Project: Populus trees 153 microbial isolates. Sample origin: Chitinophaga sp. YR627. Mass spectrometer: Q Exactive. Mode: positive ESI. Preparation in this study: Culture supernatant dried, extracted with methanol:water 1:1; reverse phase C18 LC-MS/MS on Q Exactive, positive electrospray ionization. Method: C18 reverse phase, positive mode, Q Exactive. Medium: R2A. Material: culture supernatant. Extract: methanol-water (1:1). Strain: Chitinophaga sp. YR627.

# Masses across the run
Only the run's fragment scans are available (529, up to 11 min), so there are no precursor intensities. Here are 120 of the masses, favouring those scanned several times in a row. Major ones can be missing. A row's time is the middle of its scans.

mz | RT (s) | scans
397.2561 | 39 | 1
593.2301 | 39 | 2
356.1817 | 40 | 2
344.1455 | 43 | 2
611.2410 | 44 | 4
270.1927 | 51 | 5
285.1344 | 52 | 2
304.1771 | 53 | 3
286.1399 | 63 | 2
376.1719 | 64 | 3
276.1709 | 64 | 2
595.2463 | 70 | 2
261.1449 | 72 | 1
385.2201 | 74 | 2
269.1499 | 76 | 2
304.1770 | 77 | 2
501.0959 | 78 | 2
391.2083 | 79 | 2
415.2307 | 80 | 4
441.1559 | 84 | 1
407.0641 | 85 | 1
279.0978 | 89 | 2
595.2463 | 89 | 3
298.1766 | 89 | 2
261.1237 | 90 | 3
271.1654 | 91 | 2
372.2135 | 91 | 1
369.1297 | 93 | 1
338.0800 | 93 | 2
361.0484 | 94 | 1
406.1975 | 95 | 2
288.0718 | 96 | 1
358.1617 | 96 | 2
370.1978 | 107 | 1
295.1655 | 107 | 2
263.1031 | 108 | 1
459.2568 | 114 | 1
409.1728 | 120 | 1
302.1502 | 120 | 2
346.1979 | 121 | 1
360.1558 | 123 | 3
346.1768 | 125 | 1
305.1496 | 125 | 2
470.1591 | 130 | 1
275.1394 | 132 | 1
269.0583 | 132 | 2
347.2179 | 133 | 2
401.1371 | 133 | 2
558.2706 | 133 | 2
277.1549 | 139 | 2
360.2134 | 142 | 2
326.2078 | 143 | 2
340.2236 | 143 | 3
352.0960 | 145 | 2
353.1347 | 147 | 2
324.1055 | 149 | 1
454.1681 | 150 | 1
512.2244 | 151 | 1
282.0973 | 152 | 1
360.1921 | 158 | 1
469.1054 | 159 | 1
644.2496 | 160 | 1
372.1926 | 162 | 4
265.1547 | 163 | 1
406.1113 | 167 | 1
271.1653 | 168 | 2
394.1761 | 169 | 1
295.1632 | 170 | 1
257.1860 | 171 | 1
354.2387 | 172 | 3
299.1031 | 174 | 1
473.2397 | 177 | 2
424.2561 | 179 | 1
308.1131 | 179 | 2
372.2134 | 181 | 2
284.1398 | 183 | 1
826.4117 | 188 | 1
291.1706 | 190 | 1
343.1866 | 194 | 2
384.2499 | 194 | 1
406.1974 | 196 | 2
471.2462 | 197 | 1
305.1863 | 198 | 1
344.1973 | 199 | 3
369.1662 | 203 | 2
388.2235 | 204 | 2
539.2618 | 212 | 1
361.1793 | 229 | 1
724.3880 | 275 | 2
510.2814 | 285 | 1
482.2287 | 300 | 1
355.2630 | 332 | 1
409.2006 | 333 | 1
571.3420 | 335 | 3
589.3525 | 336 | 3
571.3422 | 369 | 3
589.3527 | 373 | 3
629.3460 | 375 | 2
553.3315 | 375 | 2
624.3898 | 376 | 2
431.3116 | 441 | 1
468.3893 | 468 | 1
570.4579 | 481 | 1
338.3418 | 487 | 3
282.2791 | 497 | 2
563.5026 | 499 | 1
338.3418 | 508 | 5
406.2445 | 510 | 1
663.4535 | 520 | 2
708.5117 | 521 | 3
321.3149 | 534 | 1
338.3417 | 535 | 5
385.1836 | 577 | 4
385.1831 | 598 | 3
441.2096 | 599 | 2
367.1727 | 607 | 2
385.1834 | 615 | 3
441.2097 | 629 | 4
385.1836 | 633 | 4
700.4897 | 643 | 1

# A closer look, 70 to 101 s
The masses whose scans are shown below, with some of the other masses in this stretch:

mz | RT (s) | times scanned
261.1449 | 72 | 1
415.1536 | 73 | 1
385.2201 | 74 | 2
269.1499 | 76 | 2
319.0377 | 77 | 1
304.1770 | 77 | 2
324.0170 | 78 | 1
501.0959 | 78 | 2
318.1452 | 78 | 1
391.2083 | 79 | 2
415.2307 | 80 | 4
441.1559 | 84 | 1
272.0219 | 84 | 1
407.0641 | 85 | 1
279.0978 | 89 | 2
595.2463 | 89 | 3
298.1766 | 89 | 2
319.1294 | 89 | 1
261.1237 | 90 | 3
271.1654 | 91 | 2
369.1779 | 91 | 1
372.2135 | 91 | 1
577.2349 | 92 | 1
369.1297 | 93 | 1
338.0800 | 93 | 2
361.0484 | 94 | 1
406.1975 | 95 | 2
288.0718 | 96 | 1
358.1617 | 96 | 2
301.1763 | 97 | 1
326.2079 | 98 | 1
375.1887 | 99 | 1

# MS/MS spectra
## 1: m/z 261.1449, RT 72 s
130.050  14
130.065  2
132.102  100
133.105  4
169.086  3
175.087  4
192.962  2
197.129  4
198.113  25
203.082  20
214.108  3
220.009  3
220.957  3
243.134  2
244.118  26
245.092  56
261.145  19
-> Ion C11H21N2O5+, likely [M+H]+ of C11H20N2O5; structure open. Confidence 0.97.
Annotated peaks:
- m/z 130.050 C5H8NO3+
- m/z 132.102 C6H14NO2+
- m/z 197.129 C10H17N2O2+
- m/z 198.113 C10H16NO3+
- m/z 244.118 C11H18NO5+
- m/z 261.145 C11H21N2O5+ precursor
Ranked candidates for C11H20N2O5 [M+H]+:
- 0.06 gamma-Glutamylleucine, CC(C)CC(NC(=O)CCC(N)C(=O)O)C(=O)O
- 0.05 gamma-Glu-Ile, CCC(C)C(NC(=O)CCC(N)C(=O)O)C(=O)O
- 0.89 other

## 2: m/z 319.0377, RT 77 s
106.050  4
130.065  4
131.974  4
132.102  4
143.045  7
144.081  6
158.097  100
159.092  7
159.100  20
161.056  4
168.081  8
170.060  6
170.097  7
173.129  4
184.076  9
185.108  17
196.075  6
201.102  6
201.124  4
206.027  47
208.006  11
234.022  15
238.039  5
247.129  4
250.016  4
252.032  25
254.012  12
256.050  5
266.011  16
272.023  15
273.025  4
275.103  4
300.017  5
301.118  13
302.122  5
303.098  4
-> Small ions: 144.081 C10H10N+. Formula: undetermined. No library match.

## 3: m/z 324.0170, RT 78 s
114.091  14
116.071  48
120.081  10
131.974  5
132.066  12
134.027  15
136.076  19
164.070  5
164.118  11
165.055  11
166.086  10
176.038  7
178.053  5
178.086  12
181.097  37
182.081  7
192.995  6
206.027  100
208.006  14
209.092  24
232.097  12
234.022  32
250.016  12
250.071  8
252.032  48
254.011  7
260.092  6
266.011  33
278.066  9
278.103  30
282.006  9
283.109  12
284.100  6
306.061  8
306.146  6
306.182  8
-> Mass differences fit C2H2O3 to 250.016. Small ions: 120.081 C8H10N+, 116.071 C5H10NO2+, 114.091 C6H12NO+. Formula candidates: C13H10NO7S+, score 0.30. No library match.

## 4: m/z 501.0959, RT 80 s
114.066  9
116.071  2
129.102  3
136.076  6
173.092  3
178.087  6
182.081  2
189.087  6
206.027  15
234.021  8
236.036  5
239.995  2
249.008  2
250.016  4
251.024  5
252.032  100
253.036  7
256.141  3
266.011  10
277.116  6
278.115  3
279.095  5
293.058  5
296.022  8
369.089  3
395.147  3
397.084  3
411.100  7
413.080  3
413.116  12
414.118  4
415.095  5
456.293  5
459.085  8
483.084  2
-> Small ions: 136.076 C8H10NO+, 114.066 C4H8N3O+. Formula: undetermined. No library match.

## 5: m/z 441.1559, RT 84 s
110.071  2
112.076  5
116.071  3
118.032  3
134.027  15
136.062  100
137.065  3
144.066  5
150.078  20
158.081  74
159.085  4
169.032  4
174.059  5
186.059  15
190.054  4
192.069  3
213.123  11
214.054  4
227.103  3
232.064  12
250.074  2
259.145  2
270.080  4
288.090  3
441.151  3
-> Small ions: 158.081 C7H12NO3+, 150.078 C6H8N5+, 136.062 C5H6N5+, 112.076 C6H10NO+. Possible markers: 136.062 (protonated adenine). Formula: undetermined. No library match.

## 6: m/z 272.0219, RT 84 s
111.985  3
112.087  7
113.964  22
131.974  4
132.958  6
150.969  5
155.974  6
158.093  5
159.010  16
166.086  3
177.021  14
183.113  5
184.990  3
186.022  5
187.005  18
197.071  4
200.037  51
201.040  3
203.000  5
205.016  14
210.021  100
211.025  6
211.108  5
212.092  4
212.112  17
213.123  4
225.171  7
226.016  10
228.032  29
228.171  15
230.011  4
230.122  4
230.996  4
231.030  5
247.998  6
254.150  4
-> Reads as iron adduct ion (FeC9H14NO5+). Confidence 0.84.

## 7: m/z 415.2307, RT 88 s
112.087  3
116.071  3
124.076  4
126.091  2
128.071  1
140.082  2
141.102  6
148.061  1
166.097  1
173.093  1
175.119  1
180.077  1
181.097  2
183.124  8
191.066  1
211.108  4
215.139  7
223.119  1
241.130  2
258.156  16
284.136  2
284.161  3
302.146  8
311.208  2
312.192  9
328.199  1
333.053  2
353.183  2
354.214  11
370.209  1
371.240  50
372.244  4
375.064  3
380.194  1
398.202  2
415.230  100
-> Mass differences fit CO2 to 371.240. Small ions: 141.102 C7H13N2O+, 124.076 C7H10NO+, 116.071 C5H10NO2+, 112.087 C5H10N3+. Formula candidates: C17H31N6O6+, score 0.32. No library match.

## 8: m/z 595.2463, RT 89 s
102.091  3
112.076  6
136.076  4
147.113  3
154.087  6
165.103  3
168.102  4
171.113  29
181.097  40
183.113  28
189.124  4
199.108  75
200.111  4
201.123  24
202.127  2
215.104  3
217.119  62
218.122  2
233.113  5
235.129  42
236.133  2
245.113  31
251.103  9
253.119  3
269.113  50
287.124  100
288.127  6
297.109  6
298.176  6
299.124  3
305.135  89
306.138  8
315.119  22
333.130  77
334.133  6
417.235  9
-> Small ions: 171.113 C8H15N2O2+, 154.087 C8H12NO2+, 112.076 C6H10NO+. Formula candidates: C23H39N4O14+, score 0.13. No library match.

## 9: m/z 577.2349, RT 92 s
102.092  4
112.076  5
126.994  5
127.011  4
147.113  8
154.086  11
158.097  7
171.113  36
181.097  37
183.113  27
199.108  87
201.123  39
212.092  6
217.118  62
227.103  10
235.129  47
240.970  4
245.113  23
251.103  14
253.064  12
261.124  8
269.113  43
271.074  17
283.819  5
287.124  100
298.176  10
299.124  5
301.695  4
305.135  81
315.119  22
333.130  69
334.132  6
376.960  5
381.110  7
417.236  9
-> Small ions: 171.113 C8H15N2O2+, 158.097 C11H12N+, 154.086 C8H12NO2+, 147.113 C6H15N2O2+. Formula candidates: C23H37N4O13+, score 0.21. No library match.

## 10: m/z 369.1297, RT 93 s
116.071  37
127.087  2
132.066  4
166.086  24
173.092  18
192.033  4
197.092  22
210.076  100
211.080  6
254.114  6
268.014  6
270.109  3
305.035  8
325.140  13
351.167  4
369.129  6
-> Best ion formula, uncertain: C16H21N2O8+. Confidence 0.51.
Annotated peaks:
- m/z 116.071 C5H10NO2+
- m/z 132.066 C5H10NO3+
- m/z 166.086 C9H12NO2+
- m/z 173.092 C7H13N2O3+
- m/z 197.092 C9H13N2O3+
- m/z 210.076 C10H12NO4+
- m/z 325.140 C15H21N2O6+
- m/z 369.129 C16H21N2O8+ precursor

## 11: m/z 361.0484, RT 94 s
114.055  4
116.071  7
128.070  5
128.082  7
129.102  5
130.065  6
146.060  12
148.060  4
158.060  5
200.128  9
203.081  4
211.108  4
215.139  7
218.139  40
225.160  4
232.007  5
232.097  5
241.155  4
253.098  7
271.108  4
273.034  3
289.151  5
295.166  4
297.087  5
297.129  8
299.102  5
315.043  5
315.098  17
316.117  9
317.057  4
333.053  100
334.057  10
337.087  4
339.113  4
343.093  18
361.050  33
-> Mass differences fit CO to 333.053. Small ions: 130.065 C9H8N+, 128.082 C5H10N3O+, 116.071 C5H10NO2+. Formula: undetermined. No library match.

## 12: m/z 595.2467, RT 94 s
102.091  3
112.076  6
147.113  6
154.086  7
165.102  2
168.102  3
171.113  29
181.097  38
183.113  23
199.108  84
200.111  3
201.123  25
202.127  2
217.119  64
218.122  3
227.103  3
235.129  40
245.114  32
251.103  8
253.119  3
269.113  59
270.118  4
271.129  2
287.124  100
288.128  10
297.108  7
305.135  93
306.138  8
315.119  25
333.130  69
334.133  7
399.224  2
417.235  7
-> Small ions: 171.113 C8H15N2O2+, 154.086 C8H12NO2+, 147.113 C6H15N2O2+, 112.076 C6H10NO+. Formula: undetermined. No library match.

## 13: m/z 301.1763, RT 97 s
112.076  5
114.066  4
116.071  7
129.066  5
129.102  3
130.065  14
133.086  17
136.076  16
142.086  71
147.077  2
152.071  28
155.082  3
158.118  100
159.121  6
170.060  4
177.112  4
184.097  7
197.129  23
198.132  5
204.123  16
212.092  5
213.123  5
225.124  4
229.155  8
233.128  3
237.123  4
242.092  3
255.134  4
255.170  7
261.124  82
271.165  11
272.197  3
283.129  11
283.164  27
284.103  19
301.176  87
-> Ion C14H25N2O5+, likely [M+H]+ of C14H24N2O5; structure open. Confidence 0.85.
Annotated peaks:
- m/z 112.076 C6H10NO+
- m/z 116.071 C5H10NO2+
- m/z 129.066 C5H9N2O2+
- m/z 130.065 C9H8N+
- m/z 133.086 C6H13O3+
- m/z 136.076 C8H10NO+
- m/z 142.086 C7H12NO2+
- m/z 152.071 C8H10NO2+
- m/z 158.118 C8H16NO2+
- m/z 170.060 C11H8NO+
- m/z 177.112 C8H17O4+
- m/z 184.097 C9H14NO3+
- m/z 197.129 C10H17N2O2+
- m/z 204.123 C9H18NO4+
- m/z 212.092 C10H14NO4+
- m/z 213.123 C10H17N2O3+
- m/z 229.155 C11H21N2O3+
- m/z 237.123 C12H17N2O3+
- m/z 255.134 C12H19N2O4+
- m/z 255.170 C13H23N2O3+
- m/z 271.165 C13H23N2O4+
- m/z 301.176 C14H25N2O5+ precursor

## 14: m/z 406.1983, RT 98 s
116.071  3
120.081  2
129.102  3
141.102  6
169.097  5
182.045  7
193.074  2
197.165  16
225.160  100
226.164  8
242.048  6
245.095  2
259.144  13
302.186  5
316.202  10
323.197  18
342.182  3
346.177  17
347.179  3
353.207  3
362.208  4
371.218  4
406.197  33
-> Mass differences fit C2H4O2 to 346.177. Small ions: 141.102 C7H13N2O+. Formula candidates: C20H28N3O6+, score 0.28. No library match.

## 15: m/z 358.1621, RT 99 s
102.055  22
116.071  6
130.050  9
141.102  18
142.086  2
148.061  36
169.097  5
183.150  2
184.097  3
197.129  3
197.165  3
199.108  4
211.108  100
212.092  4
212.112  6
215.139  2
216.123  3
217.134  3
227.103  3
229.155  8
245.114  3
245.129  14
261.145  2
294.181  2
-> Best ion formula, uncertain: C15H24N3O7+. Confidence 0.53.
Annotated peaks:
- m/z 102.055 C4H8NO2+
- m/z 116.071 C5H10NO2+
- m/z 130.050 C5H8NO3+
- m/z 141.102 C7H13N2O+
- m/z 148.061 C5H10NO4+
- m/z 169.097 C8H13N2O2+
- m/z 199.108 C9H15N2O3+
- m/z 211.108 C10H15N2O3+
- m/z 229.155 C11H21N2O3+
- m/z 245.129 C14H17N2O2+

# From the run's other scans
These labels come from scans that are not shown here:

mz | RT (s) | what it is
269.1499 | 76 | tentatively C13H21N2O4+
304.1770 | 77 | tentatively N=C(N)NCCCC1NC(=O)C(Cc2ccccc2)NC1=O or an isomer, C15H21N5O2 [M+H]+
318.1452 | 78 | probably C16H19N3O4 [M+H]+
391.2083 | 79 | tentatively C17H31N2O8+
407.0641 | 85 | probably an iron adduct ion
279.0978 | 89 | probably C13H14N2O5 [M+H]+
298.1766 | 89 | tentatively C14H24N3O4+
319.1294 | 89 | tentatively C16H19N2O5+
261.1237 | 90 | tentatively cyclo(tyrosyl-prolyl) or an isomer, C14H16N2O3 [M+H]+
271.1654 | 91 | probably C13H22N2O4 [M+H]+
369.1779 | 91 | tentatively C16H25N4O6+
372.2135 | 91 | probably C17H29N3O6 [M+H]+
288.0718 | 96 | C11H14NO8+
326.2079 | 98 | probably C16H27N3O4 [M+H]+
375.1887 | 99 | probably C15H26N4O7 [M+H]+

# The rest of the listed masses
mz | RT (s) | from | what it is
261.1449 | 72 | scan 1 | probably C11H20N2O5 [M+H]+
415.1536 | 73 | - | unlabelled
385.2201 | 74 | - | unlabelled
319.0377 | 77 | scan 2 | unlabelled
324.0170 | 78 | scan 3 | unlabelled
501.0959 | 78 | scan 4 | unlabelled
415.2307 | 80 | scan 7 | unlabelled
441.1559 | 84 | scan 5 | unlabelled
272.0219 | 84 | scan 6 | probably an iron adduct ion
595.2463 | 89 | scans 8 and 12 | unlabelled
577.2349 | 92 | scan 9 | unlabelled
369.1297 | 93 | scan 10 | tentatively C16H21N2O8+
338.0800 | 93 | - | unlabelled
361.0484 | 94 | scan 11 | unlabelled
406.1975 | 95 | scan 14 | unlabelled
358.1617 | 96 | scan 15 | tentatively C15H24N3O7+
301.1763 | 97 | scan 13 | probably C14H24N2O5 [M+H]+